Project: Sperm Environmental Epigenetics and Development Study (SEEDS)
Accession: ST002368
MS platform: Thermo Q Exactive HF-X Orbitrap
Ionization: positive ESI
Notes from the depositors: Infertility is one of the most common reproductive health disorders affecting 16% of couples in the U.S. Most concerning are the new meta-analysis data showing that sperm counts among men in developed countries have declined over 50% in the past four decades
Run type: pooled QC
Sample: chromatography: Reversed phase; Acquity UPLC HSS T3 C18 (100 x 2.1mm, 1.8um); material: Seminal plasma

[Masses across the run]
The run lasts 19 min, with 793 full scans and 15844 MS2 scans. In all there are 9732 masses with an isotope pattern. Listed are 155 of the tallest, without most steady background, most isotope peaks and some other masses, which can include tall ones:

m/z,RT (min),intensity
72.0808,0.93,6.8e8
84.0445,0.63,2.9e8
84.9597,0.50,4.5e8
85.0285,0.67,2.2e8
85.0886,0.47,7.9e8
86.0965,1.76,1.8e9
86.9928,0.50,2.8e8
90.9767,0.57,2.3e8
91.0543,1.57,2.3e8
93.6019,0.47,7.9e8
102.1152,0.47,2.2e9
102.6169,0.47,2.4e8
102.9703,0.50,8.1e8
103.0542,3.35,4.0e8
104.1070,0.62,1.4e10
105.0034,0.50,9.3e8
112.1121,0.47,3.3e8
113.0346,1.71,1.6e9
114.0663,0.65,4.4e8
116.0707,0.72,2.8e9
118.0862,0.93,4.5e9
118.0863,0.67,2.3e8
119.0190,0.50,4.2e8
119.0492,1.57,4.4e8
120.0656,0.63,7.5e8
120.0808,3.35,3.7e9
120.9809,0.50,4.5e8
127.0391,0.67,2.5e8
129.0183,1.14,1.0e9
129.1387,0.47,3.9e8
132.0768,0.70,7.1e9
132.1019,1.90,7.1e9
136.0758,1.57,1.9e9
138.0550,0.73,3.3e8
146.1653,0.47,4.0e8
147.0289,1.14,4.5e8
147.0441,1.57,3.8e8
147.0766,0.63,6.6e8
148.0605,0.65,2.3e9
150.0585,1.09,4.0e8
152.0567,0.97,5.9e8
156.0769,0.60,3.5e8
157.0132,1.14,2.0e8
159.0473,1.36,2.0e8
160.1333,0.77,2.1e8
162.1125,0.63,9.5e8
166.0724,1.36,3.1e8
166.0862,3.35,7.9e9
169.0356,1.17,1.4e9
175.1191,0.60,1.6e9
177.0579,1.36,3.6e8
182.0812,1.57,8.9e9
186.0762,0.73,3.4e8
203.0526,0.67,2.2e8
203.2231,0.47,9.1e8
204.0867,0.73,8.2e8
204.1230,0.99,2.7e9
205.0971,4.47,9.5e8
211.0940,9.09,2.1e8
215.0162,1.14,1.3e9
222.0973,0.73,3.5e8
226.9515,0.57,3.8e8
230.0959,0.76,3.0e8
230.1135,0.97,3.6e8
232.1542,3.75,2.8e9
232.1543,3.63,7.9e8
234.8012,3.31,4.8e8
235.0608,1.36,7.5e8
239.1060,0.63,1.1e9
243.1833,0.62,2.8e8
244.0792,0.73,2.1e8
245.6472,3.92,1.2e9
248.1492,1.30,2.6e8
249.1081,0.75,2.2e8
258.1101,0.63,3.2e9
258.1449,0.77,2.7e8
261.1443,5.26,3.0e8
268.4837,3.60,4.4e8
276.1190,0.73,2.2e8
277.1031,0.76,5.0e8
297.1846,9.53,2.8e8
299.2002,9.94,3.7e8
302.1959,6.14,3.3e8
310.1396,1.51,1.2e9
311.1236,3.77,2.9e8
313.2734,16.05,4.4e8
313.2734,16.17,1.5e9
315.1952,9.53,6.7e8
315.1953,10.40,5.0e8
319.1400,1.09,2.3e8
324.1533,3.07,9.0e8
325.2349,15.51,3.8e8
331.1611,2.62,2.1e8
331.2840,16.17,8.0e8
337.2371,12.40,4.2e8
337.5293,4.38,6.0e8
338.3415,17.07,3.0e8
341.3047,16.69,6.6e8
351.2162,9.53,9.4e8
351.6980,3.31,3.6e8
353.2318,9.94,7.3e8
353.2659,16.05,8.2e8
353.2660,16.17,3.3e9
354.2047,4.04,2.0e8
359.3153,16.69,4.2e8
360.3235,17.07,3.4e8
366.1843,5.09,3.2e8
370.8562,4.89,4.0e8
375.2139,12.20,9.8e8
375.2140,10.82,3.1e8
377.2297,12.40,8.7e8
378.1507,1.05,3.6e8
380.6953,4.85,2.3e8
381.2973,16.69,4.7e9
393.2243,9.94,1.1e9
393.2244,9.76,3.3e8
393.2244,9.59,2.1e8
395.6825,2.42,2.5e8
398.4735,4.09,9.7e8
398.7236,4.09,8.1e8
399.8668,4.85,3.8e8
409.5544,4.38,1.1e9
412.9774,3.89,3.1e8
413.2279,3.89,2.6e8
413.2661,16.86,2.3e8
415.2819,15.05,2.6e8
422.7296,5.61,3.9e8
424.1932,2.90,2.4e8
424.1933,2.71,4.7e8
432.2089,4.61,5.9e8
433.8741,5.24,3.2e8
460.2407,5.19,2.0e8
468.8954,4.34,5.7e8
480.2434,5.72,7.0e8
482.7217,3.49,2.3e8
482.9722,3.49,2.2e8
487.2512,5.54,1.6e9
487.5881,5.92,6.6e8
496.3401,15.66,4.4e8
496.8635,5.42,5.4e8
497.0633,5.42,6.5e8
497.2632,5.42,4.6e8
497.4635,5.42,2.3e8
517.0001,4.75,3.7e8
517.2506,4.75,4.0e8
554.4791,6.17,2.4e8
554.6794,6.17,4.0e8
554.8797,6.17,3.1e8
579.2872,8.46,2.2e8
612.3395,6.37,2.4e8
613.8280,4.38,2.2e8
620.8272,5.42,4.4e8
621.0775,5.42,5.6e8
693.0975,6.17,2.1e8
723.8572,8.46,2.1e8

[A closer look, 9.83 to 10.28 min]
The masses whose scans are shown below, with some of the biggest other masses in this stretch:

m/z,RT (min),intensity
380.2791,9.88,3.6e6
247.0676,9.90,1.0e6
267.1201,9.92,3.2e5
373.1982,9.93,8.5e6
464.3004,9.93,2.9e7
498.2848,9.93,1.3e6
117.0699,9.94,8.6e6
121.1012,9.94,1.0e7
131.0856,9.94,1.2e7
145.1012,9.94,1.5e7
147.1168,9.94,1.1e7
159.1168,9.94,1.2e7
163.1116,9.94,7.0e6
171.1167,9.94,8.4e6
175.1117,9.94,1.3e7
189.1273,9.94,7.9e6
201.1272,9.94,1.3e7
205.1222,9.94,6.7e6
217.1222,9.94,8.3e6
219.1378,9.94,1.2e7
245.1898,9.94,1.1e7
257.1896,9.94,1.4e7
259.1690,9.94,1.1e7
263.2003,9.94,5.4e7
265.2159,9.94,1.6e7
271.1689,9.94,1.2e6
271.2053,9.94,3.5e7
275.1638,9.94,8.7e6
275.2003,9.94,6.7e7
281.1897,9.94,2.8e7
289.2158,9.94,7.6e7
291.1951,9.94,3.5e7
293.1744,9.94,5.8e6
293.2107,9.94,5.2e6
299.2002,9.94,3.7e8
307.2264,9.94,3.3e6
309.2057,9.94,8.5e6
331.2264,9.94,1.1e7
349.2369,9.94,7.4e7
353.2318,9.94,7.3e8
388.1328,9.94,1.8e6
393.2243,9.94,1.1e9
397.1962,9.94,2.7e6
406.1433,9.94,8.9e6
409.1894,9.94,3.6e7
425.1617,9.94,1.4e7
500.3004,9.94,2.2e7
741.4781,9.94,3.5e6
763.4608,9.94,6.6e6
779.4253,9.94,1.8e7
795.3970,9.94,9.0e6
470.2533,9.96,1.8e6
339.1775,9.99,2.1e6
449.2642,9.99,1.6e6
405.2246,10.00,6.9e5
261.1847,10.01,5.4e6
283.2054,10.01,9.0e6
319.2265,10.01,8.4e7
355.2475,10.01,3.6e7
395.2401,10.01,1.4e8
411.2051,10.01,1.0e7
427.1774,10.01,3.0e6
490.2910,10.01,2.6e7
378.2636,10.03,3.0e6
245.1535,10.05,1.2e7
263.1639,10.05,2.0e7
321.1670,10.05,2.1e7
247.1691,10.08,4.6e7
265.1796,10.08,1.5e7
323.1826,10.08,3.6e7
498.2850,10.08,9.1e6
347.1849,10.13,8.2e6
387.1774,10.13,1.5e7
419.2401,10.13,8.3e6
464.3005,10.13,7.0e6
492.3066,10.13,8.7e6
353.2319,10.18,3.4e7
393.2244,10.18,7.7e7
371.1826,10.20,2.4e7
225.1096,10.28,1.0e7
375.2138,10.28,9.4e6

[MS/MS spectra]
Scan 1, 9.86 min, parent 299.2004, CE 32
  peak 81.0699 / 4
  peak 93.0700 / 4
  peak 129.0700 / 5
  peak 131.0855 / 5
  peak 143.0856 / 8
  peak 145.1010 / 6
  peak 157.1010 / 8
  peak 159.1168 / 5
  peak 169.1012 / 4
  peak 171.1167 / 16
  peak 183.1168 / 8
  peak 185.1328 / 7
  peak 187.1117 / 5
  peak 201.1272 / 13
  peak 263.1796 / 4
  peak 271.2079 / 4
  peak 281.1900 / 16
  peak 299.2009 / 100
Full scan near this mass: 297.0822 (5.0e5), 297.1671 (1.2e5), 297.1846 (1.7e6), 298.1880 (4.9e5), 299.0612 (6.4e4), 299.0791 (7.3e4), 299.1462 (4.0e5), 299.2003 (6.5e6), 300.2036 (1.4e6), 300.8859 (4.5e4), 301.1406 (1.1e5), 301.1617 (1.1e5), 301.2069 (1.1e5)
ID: Ion formula C20H27O2+; adduct and structure open.
Peak formulas, by exact mass:
- 81.0699: C6H9+
- 93.0700: C7H9+
- 129.0700: C10H9+
- 131.0855: C10H11+
- 143.0856: C11H11+
- 145.1010: C11H13+
- 157.1010: C12H13+
- 159.1168: C12H15+
- 169.1012: C13H13+
- 171.1167: C13H15+
- 183.1168: C14H15+
- 185.1328: C14H17+
- 187.1117: C13H15O+
- 201.1272: C14H17O+
- 263.1796: C20H23+
- 281.1900: C20H25O+
- 299.2009: C20H27O2+ (precursor)

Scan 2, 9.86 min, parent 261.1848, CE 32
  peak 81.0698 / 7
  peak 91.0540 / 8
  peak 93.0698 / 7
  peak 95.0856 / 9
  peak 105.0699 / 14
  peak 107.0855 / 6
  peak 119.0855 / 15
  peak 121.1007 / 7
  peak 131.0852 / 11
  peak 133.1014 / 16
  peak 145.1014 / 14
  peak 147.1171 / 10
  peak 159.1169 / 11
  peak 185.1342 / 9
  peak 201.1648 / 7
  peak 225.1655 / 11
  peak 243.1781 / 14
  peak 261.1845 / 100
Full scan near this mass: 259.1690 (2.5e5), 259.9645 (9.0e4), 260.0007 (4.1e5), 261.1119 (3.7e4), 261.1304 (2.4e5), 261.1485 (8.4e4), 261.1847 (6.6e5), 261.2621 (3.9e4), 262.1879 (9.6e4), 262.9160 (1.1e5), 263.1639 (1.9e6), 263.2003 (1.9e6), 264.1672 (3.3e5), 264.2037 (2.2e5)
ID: Ion formula C17H25O2+; adduct and structure open.
Peak formulas, by exact mass:
- 81.0698: C6H9+
- 91.0540: C7H7+
- 93.0698: C7H9+
- 95.0856: C7H11+
- 105.0699: C8H9+
- 107.0855: C8H11+
- 119.0855: C9H11+
- 121.1007: C9H13+
- 131.0852: C10H11+
- 133.1014: C10H13+
- 145.1014: C11H13+
- 147.1171: C11H15+
- 159.1169: C12H15+
- 201.1648: C15H21+
- 261.1845: C17H25O2+ (precursor)

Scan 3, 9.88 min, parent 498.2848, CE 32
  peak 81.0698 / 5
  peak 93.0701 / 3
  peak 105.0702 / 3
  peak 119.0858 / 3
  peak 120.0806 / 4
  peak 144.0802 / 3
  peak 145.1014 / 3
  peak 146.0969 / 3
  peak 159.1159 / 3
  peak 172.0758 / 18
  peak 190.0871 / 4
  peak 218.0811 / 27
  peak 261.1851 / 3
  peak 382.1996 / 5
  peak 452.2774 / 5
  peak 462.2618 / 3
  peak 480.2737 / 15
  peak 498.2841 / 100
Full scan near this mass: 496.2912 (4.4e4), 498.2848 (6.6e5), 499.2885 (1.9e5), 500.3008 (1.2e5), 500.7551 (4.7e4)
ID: Ion formula C29H40NO6+; adduct and structure open.
Peak formulas, by exact mass:
- 81.0698: C6H9+
- 93.0701: C7H9+
- 105.0702: C8H9+
- 119.0858: C9H11+
- 120.0806: C8H10N+
- 144.0802: C10H10N+
- 145.1014: C11H13+
- 146.0969: C10H12N+
- 172.0758: C11H10NO+
- 190.0871: C11H12NO2+
- 218.0811: C12H12NO3+
- 261.1851: C17H25O2+
- 480.2737: C29H38NO5+
- 498.2841: C29H40NO6+ (precursor)

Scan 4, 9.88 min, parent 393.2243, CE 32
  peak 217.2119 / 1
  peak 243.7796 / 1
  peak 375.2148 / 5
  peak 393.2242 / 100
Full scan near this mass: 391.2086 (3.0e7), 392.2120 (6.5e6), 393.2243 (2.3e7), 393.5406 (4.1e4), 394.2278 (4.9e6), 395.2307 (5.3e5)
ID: Ion formula C20H34NaO6+; adduct and structure open.
Peak formulas, by exact mass:
- 375.2148: C20H32NaO5+
- 393.2242: C20H34NaO6+ (precursor)
Chance of each structure for C20H34O6 [M+Na]+:
- 36% 6-keto-PGF1a, CCCCCC(O)C=CC1C(O)CC(O)C1CC(=O)CCCCC(=O)O
- 5% grayanotoxin III, CC1(O)CC23CC(O)C4(O)C(CC(O)C4(C)C)C(C)(O)C2CCC1C3O
- 4% Kalmanol, CC1(O)CC2(O)CC(O)C3(O)C(CC(O)C3(C)C)C(C)(O)C3CCC1C32
- 55% not listed

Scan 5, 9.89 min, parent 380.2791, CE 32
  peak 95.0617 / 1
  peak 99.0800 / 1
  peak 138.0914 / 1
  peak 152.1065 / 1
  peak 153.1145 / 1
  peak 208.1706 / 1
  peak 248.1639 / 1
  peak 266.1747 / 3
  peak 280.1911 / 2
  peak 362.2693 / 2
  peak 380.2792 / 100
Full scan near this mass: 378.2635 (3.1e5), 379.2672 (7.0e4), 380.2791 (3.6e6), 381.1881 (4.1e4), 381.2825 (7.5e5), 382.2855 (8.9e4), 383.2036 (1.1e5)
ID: Ion formula probably C22H38NO4+.
Peak formulas, by exact mass:
- 99.0800: C6H11O+
- 138.0914: C8H12NO+
- 152.1065: C9H14NO+
- 208.1706: C13H22NO+
- 248.1639: C15H22NO2+
- 266.1747: C15H24NO3+
- 280.1911: C16H26NO3+
- 362.2693: C22H36NO3+
- 380.2792: C22H38NO4+ (precursor)
Chance of each structure for C22H37NO4 [M+H]+:
- 19% CN=C(CC(C)C)C1=C(O)C(O)(C(=O)CCC(C)C)C(CCC(C)C)C1=O
- 81% not listed

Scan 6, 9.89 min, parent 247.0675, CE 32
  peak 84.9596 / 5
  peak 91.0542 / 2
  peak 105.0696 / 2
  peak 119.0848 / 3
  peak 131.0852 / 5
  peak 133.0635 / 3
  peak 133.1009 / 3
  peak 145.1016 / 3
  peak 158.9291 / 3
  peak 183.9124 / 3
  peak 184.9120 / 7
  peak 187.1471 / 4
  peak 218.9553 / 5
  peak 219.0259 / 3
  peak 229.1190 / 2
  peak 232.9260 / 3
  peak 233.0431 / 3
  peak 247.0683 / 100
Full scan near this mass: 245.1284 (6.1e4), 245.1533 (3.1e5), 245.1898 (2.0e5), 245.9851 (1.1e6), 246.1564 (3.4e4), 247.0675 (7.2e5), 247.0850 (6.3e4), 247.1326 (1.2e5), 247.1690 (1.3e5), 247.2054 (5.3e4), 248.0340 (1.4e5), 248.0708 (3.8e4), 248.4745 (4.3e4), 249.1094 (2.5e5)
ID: By mass alone: 91.0542 C7H7+. Commonly read as 91.0542 (benzyl or tropylium), though other structures fit.

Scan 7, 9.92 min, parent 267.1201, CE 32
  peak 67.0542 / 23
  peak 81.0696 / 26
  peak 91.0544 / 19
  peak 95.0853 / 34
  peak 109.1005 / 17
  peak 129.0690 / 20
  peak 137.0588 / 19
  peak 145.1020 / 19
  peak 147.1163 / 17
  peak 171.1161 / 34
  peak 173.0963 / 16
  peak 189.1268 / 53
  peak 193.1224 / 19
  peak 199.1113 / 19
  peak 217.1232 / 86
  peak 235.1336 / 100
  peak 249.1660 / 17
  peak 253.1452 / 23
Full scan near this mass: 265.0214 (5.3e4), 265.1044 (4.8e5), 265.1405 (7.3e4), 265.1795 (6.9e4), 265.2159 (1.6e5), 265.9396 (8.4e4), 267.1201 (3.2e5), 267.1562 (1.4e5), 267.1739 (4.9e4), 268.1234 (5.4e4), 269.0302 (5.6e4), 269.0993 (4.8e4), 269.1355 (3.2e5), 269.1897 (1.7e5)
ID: By mass alone: 95.0853 C7H11+, 91.0544 C7H7+, 81.0696 C6H9+, 67.0542 C5H7+. Commonly read as 91.0544 (benzyl or tropylium), though other structures fit.

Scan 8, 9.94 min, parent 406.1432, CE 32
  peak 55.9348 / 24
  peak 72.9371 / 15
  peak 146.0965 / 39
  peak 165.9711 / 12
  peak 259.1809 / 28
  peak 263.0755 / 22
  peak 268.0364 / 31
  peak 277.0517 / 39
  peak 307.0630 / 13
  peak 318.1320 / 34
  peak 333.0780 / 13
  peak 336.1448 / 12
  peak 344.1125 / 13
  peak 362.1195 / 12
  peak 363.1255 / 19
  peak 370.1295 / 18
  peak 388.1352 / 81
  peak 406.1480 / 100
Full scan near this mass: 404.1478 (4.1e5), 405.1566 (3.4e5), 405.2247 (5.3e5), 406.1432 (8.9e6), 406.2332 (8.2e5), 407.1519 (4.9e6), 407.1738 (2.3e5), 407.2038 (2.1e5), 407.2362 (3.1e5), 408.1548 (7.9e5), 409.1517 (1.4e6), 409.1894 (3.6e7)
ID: Probably not a sample metabolite as such: iron adduct ion, FeC17H33NO4Cl+. A better scan would help confirm this.

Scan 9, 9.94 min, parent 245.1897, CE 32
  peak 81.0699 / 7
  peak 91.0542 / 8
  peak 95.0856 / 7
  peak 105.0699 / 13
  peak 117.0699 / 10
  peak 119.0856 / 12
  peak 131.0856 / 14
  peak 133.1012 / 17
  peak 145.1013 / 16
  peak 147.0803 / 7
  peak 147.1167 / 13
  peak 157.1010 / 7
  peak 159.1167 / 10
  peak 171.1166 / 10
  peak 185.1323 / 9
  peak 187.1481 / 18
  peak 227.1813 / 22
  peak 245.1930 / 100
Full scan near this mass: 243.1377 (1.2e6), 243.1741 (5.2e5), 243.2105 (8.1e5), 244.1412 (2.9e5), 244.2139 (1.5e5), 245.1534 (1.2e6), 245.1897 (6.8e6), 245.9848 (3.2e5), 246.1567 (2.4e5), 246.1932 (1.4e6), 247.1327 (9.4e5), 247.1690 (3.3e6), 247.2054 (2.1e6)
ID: By mass alone: 171.1166 C13H15+, 159.1167 C12H15+, 157.1010 C12H13+, 147.1167 C11H15+, 145.1013 C11H13+, 133.1012 C10H13+, 131.0856 C10H11+, 119.0856 C9H11+, 117.0699 C9H9+, 105.0699 C8H9+, 95.0856 C7H11+, 91.0542 C7H7+, 81.0699 C6H9+. Commonly read as 91.0542 (benzyl or tropylium), though other structures fit.

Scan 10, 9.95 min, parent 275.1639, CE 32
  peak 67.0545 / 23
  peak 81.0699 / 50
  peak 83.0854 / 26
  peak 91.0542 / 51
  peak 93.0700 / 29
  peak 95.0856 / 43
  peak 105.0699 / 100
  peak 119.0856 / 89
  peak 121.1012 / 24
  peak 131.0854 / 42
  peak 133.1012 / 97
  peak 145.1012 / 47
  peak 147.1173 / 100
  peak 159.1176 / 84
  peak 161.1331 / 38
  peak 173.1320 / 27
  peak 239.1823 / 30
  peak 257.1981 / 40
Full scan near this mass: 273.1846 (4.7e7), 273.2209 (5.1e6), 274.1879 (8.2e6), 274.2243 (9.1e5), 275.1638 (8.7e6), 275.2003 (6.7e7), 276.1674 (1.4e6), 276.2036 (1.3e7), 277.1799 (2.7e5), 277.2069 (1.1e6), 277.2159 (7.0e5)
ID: Ion formula C17H23O3+; adduct and structure open. A better scan would help confirm this. The spectrum may be mixed.
Peak formulas, by exact mass:
- 67.0545: C5H7+
- 81.0699: C6H9+
- 83.0854: C6H11+
- 91.0542: C7H7+
- 93.0700: C7H9+
- 95.0856: C7H11+
- 105.0699: C8H9+
- 119.0856: C9H11+
- 121.1012: C9H13+
- 131.0854: C10H11+
- 133.1012: C10H13+
- 145.1012: C11H13+
- 147.1173: C11H15+
- 159.1176: C12H15+
- 161.1331: C12H17+
- 173.1320: C13H17+

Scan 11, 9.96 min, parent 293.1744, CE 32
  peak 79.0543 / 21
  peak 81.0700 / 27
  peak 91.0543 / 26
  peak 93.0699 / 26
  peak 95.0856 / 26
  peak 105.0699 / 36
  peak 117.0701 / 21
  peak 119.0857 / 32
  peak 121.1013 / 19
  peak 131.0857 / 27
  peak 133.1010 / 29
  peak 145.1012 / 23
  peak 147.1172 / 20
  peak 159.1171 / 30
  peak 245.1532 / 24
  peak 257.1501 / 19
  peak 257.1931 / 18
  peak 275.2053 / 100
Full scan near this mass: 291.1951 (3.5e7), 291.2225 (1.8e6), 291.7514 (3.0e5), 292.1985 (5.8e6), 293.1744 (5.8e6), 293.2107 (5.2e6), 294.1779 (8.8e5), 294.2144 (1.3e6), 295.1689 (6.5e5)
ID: Ion formula C17H25O4+; adduct and structure open.
Peak formulas, by exact mass:
- 79.0543: C6H7+
- 81.0700: C6H9+
- 91.0543: C7H7+
- 93.0699: C7H9+
- 95.0856: C7H11+
- 105.0699: C8H9+
- 117.0701: C9H9+
- 119.0857: C9H11+
- 121.1013: C9H13+
- 131.0857: C10H11+
- 133.1010: C10H13+
- 145.1012: C11H13+
- 147.1172: C11H15+
- 159.1171: C12H15+
- 245.1532: C16H21O2+

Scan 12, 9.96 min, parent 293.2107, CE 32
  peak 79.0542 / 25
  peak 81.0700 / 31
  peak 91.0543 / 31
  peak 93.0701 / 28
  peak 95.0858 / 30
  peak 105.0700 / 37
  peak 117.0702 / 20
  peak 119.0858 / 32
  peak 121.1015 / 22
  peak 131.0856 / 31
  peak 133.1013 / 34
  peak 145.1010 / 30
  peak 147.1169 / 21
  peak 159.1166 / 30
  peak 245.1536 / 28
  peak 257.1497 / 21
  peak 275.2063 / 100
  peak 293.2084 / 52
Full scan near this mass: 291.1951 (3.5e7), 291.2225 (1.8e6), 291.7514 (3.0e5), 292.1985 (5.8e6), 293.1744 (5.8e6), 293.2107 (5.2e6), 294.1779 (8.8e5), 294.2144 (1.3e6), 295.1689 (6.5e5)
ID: By mass alone: 159.1166 C12H15+, 147.1169 C11H15+, 145.1010 C11H13+, 133.1013 C10H13+, 131.0856 C10H11+, 121.1015 C9H13+, 119.0858 C9H11+, 117.0702 C9H9+, 105.0700 C8H9+, 95.0858 C7H11+, 93.0701 C7H9+, 91.0543 C7H7+, 81.0700 C6H9+, 79.0542 C6H7+. Commonly read as 91.0543 (benzyl or tropylium), though other structures fit. The spectrum may be mixed.

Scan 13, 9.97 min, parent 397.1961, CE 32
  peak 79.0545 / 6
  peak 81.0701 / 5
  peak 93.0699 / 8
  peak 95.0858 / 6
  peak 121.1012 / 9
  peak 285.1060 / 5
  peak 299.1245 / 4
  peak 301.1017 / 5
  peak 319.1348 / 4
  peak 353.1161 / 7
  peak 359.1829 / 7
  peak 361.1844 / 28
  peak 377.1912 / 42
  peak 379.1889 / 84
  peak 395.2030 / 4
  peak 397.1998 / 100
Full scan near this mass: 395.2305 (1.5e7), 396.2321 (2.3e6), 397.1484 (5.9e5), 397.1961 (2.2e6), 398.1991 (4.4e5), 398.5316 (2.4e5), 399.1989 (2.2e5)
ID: Precursor loses HF to 377.1912. By mass alone: 121.1012 C9H13+, 95.0858 C7H11+, 93.0699 C7H9+, 81.0701 C6H9+, 79.0545 C6H7+.

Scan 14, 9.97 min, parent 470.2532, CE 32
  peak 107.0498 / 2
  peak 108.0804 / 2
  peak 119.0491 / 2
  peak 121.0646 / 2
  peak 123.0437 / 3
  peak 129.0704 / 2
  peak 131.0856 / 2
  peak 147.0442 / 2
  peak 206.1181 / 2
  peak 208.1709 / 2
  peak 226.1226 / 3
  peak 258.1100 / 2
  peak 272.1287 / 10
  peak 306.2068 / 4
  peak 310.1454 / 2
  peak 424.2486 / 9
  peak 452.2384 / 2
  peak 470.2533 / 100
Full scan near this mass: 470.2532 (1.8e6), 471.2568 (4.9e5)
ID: Likely formula C27H35NO6 ([M+H]+, ion C27H36NO6+).
Peak formulas, by exact mass:
- 107.0498: C7H7O+
- 108.0804: C7H10N+
- 119.0491: C8H7O+
- 121.0646: C8H9O+
- 123.0437: C7H7O2+
- 129.0704: C10H9+
- 131.0856: C10H11+
- 147.0442: C9H7O2+
- 206.1181: C12H16NO2+
- 226.1226: C15H16NO+
- 258.1100: C12H18O6+•
- 272.1287: C16H18NO3+
- 306.2068: C18H28NO3+
- 424.2486: C26H34NO4+
- 470.2533: C27H36NO6+ (precursor)

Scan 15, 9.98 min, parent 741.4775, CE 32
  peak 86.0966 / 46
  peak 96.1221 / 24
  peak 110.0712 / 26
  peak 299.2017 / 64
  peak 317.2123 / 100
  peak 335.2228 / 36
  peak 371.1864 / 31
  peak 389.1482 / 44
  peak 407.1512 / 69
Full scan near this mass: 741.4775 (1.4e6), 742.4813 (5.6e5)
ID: Ranked ion formulas (unconfirmed): C34H70N4O11P+, score 0.37. By mass alone: 110.0712 C5H8N3+, 86.0966 C5H12N+. Commonly read as 110.0712 (histidine immonium), 86.0966 (leucine or isoleucine immonium), though other structures fit.

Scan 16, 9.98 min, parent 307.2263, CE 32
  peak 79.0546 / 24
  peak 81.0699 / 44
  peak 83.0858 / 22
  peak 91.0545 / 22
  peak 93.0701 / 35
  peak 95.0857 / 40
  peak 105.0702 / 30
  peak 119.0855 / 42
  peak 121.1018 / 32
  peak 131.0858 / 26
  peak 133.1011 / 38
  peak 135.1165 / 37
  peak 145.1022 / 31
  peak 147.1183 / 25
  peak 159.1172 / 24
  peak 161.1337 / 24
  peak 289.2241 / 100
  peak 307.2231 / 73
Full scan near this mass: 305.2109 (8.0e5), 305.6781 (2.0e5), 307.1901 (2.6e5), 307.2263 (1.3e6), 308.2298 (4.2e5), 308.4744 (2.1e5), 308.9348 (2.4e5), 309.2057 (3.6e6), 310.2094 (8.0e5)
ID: By mass alone: 159.1172 C12H15+, 135.1165 C10H15+, 133.1011 C10H13+, 131.0858 C10H11+, 121.1018 C9H13+, 119.0855 C9H11+, 105.0702 C8H9+, 95.0857 C7H11+, 93.0701 C7H9+, 91.0545 C7H7+, 83.0858 C6H11+, 81.0699 C6H9+, 79.0546 C6H7+. Commonly read as 91.0545 (benzyl or tropylium), though other structures fit.

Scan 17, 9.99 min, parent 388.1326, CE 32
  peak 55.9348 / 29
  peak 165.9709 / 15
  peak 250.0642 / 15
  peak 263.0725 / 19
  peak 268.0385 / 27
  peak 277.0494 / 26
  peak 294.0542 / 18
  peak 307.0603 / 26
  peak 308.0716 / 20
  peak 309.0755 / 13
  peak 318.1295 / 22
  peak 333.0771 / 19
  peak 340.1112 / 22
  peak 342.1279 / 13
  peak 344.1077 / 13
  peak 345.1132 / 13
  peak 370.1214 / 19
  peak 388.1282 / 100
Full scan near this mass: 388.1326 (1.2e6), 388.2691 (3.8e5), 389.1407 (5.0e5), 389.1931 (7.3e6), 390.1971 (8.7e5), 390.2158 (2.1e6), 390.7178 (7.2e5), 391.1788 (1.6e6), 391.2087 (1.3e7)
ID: Probably not a sample metabolite as such: iron adduct ion, FeC17H31NO3Cl+.

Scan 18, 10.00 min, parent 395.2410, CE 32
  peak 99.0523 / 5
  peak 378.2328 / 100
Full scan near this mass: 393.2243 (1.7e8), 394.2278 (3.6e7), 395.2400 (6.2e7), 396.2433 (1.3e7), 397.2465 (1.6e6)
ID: Ion formula C20H36NaO6+; adduct and structure open. A better scan would help confirm this. Much of the strong signal is not assigned to this ion.

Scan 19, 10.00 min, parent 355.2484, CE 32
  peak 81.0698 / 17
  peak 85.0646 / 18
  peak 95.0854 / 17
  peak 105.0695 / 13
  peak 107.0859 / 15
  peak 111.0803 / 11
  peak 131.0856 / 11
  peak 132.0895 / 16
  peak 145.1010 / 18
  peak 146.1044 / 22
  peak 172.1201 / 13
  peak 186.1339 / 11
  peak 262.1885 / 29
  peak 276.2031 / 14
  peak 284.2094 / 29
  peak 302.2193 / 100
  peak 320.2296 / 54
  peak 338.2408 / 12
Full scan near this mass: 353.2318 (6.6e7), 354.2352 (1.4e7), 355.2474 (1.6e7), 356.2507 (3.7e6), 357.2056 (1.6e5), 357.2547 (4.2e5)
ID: Ion formula C20H35O5+; adduct and structure open. A better scan would help confirm this. Much of the strong signal is not assigned to this ion.

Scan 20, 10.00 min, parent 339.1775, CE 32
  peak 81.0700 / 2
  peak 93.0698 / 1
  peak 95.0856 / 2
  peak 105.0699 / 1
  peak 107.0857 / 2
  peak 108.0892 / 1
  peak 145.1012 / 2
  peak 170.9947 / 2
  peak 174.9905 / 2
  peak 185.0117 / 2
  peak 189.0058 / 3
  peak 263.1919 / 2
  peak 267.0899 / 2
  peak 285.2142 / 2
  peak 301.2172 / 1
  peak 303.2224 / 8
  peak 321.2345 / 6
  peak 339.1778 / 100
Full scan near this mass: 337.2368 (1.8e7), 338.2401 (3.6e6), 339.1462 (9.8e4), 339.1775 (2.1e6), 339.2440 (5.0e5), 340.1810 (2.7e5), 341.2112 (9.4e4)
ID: Ion formula probably C16H28NaO6+. This ion alone may not settle the call.

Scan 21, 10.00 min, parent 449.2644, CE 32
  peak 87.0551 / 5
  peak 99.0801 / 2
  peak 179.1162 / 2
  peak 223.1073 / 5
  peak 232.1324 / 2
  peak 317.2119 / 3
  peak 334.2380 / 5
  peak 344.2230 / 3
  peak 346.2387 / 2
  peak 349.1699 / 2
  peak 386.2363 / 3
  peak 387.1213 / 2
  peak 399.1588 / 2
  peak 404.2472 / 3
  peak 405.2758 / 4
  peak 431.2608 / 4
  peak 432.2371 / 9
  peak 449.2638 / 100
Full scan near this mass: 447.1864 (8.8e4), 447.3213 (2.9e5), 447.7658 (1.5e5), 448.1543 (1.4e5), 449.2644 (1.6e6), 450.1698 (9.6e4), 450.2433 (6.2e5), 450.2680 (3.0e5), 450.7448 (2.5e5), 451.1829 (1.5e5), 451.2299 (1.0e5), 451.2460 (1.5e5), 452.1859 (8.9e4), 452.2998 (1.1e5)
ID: Likely formula C24H36N2O6 ([M+H]+, ion C24H37N2O6+).
Peak formulas, by exact mass:
- 87.0551: C3H7N2O+
- 99.0801: C6H11O+
- 223.1073: C11H15N2O3+
- 232.1324: C14H18NO2+
- 317.2119: C20H29O3+
- 334.2380: C20H32NO3+
- 344.2230: C21H30NO3+
- 346.2387: C21H32NO3+
- 405.2758: C23H37N2O4+
- 432.2371: C24H34NO6+
- 449.2638: C24H37N2O6+ (precursor)

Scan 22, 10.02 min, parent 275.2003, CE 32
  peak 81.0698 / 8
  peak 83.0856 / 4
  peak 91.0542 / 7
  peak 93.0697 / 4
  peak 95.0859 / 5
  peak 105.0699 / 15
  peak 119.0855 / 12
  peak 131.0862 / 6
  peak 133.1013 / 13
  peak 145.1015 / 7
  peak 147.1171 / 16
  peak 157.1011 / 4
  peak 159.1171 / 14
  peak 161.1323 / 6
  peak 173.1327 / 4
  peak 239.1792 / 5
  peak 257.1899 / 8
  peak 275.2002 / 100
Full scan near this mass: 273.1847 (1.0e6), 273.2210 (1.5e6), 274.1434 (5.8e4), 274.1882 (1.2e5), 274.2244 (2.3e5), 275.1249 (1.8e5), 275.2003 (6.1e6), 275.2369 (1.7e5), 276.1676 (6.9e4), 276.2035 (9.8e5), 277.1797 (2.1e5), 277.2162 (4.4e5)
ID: Ion formula C18H27O2+; adduct and structure open.
Peak formulas, by exact mass:
- 81.0698: C6H9+
- 83.0856: C6H11+
- 91.0542: C7H7+
- 93.0697: C7H9+
- 95.0859: C7H11+
- 105.0699: C8H9+
- 119.0855: C9H11+
- 131.0862: C10H11+
- 133.1013: C10H13+
- 145.1015: C11H13+
- 147.1171: C11H15+
- 157.1011: C12H13+
- 159.1171: C12H15+
- 161.1323: C12H17+
- 173.1327: C13H17+
- 239.1792: C18H23+
- 257.1899: C18H25O+
- 275.2002: C18H27O2+ (precursor)

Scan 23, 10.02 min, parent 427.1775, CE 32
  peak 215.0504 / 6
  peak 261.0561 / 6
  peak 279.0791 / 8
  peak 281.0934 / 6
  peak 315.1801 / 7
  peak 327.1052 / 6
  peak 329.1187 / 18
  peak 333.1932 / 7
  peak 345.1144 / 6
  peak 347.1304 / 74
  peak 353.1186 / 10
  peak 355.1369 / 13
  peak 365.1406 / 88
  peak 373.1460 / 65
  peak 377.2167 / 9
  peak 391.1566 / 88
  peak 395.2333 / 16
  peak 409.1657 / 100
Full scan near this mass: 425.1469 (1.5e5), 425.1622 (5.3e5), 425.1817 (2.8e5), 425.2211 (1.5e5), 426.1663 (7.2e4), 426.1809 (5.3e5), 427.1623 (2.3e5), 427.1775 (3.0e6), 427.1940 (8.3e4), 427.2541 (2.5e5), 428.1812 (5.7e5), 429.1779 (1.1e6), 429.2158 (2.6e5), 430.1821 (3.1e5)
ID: Precursor loses 2 H2O to 391.1566, 3 H2O to 373.1460.

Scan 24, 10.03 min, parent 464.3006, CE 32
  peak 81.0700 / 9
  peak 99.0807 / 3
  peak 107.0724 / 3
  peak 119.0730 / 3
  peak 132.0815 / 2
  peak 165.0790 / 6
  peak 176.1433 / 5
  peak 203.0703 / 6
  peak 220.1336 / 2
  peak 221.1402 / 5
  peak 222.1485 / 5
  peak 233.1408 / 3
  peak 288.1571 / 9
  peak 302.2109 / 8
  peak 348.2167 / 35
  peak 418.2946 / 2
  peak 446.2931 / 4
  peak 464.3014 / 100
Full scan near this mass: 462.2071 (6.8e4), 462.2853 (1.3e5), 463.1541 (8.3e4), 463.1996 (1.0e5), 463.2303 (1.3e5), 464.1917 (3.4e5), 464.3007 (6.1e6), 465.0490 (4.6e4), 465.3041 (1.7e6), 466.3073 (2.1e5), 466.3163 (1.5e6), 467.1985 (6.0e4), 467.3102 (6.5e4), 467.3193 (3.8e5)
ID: Ion formula C26H42NO6+; adduct and structure open.
Peak formulas, by exact mass:
- 81.0700: C6H9+
- 99.0807: C6H11O+
- 132.0815: C9H10N+
- 165.0790: C9H11NO2+•
- 176.1433: C12H18N+
- 203.0703: C12H11O3+
- 220.1336: C13H18NO2+
- 222.1485: C13H20NO2+
- 302.2109: C19H28NO2+
- 348.2167: C20H30NO4+
- 418.2946: C25H40NO4+
- 464.3014: C26H42NO6+ (precursor)

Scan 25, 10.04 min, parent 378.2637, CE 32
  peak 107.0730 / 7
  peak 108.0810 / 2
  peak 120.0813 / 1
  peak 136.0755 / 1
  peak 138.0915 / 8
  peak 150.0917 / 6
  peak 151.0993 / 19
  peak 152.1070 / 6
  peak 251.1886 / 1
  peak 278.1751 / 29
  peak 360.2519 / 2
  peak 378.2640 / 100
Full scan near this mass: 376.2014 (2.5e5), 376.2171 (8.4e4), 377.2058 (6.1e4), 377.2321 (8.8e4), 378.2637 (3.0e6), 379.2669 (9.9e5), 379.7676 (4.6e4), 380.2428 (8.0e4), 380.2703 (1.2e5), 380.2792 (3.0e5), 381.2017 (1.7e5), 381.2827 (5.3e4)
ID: Ion formula C22H36NO4+; adduct and structure open.
Peak formulas, by exact mass:
- 107.0730: C7H9N+•
- 108.0810: C7H10N+
- 120.0813: C8H10N+
- 136.0755: C8H10NO+
- 138.0915: C8H12NO+
- 150.0917: C9H12NO+
- 151.0993: C9H13NO+•
- 152.1070: C9H14NO+
- 278.1751: C16H24NO3+
- 378.2640: C22H36NO4+ (precursor)

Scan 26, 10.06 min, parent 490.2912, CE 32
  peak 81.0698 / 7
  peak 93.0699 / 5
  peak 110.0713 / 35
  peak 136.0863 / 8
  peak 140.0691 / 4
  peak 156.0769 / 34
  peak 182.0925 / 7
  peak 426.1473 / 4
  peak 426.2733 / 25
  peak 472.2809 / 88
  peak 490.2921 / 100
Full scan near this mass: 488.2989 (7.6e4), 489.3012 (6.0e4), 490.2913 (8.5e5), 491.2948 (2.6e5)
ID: Ion formula C26H40N3O6+; adduct and structure open.
Peak formulas, by exact mass:
- 81.0698: C6H9+
- 93.0699: C7H9+
- 110.0713: C5H8N3+
- 136.0863: C7H10N3+
- 156.0769: C6H10N3O2+
- 182.0925: C8H12N3O2+
- 426.2733: C22H38N2O6+•
- 472.2809: C26H38N3O5+
- 490.2921: C26H40N3O6+ (precursor)

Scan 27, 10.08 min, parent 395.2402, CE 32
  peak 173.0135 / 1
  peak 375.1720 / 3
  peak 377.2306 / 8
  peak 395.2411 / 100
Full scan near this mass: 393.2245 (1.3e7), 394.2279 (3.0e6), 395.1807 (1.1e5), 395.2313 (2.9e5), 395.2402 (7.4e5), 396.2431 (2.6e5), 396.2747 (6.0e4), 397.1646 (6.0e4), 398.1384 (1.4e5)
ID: Ion formula C20H36NaO6+; adduct and structure open.
Peak formulas, by exact mass:
- 377.2306: C20H34NaO5+
- 395.2411: C20H36NaO6+ (precursor)

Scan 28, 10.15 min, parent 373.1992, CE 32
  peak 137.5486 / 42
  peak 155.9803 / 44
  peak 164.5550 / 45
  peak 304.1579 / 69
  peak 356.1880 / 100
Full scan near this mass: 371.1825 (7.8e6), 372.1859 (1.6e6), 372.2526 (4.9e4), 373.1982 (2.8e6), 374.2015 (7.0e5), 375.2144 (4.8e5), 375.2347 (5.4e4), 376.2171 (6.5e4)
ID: Ion formula C20H30NaO5+; adduct and structure open. A better scan would help confirm this. Much of the strong signal is not assigned to this ion.

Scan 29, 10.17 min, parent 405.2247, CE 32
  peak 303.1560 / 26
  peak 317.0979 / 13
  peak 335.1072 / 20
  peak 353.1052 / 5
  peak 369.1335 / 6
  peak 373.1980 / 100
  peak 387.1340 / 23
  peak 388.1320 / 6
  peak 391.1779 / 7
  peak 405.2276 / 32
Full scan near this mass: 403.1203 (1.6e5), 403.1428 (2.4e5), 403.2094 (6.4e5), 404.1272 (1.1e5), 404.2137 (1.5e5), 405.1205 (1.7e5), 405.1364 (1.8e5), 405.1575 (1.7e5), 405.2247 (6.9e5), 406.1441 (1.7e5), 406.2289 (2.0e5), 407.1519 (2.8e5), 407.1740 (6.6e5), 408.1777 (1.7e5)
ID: Ion formula probably C21H34NaO6+.
Peak formulas, by exact mass:
- 303.1560: C16H24NaO4+
- 373.1980: C20H30NaO5+
- 405.2276: C21H34NaO6+ (precursor)

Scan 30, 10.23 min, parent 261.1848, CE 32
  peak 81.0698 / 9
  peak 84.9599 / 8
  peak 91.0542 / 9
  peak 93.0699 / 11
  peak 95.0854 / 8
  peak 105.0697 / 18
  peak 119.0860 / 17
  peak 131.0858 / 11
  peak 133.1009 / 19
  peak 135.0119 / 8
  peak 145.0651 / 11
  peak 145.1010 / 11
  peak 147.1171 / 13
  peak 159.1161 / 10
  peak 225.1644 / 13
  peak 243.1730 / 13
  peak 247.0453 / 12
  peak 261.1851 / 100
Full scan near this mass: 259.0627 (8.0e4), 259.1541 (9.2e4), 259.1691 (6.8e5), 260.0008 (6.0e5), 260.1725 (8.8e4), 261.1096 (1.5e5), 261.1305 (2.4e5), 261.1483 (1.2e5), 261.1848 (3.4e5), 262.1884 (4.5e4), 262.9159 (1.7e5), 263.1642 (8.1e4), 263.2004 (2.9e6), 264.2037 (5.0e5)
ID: Ion formula C17H25O2+; adduct and structure open.
Peak formulas, by exact mass:
- 81.0698: C6H9+
- 91.0542: C7H7+
- 93.0699: C7H9+
- 95.0854: C7H11+
- 105.0697: C8H9+
- 119.0860: C9H11+
- 131.0858: C10H11+
- 133.1009: C10H13+
- 145.0651: C10H9O+
- 145.1010: C11H13+
- 147.1171: C11H15+
- 159.1161: C12H15+
- 225.1644: C17H21+
- 261.1851: C17H25O2+ (precursor)

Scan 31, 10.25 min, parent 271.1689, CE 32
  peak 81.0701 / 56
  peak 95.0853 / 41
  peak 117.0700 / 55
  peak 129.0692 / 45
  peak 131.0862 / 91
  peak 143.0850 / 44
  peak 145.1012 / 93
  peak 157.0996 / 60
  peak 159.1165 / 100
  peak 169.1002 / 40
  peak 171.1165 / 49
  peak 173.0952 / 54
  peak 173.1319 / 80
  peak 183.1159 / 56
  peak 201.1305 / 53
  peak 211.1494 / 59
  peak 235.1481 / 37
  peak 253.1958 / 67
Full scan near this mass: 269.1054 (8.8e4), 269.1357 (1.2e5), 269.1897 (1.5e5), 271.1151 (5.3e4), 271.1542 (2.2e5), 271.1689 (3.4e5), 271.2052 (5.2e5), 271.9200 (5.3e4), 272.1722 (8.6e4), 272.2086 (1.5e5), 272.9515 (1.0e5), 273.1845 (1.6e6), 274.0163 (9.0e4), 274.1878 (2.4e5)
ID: Ion formula C18H23O2+; adduct and structure open.
Peak formulas, by exact mass:
- 81.0701: C6H9+
- 95.0853: C7H11+
- 117.0700: C9H9+
- 129.0692: C10H9+
- 131.0862: C10H11+
- 143.0850: C11H11+
- 145.1012: C11H13+
- 159.1165: C12H15+
- 171.1165: C13H15+
- 173.1319: C13H17+
- 235.1481: C18H19+

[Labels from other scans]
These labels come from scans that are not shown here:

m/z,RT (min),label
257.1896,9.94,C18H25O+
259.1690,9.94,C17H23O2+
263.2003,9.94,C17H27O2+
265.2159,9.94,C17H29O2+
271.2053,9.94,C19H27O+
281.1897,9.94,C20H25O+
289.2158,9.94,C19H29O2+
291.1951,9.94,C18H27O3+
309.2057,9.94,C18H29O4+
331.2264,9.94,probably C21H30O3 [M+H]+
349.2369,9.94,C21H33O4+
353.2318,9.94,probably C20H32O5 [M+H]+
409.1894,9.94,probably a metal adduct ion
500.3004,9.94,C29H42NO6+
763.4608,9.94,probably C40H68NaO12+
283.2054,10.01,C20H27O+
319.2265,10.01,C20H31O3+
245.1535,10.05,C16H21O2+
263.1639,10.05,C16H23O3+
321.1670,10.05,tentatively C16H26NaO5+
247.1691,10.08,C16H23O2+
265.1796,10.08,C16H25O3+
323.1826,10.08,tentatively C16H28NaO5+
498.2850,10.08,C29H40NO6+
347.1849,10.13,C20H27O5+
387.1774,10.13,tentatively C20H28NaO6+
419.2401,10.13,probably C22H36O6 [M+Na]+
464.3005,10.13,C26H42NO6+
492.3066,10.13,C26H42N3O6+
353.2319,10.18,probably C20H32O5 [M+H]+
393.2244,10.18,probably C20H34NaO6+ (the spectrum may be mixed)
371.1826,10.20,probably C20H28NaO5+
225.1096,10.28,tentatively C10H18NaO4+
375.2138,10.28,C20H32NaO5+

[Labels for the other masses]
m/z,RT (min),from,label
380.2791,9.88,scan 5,tentatively C22H38NO4+
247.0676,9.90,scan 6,unassigned
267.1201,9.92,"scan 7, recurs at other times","unassigned (perhaps background, or a peak's tail)"
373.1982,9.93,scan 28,probably C20H30NaO5+ (the spectrum may be mixed)
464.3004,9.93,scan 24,C26H42NO6+
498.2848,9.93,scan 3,C29H40NO6+
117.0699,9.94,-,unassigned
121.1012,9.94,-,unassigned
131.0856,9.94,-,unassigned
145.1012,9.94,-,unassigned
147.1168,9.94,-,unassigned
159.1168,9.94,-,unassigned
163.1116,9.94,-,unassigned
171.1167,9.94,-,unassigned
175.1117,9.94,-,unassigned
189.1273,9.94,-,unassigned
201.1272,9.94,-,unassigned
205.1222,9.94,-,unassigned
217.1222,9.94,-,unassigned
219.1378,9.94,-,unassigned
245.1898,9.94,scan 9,unassigned
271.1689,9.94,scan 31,C18H23O2+
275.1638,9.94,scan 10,probably C17H23O3+ (the spectrum may be mixed)
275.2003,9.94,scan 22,C18H27O2+
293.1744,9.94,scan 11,C17H25O4+
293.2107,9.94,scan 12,unassigned
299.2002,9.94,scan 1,C20H27O2+
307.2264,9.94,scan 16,unassigned
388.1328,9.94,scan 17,probably an iron adduct ion
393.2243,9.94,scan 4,C20H34NaO6+
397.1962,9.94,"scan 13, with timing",probably [M+2Na-H]+ of the molecule that gives 353.2318 (C20H32O5)
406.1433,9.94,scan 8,probably an iron adduct ion
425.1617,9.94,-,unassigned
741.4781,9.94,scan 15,unassigned
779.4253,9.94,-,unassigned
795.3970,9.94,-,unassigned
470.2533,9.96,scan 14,probably C27H35NO6 [M+H]+
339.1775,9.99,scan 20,tentatively C16H28NaO6+
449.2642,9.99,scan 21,probably C24H36N2O6 [M+H]+
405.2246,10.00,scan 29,tentatively C21H34NaO6+
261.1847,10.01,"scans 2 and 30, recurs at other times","C17H25O2+ (perhaps background, or a peak's tail)"
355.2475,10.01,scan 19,probably C20H35O5+ (the spectrum may be mixed)
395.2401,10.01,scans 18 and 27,probably C20H36NaO6+ (the spectrum may be mixed)
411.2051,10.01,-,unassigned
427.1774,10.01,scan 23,unassigned
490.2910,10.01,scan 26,C26H40N3O6+
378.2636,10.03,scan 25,C22H36NO4+

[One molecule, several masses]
- At 9.94 min, 2 masses probably come from one molecule, C20H32O5: 353.2318 [M+H]+ and 397.1962 [M+2Na-H]+.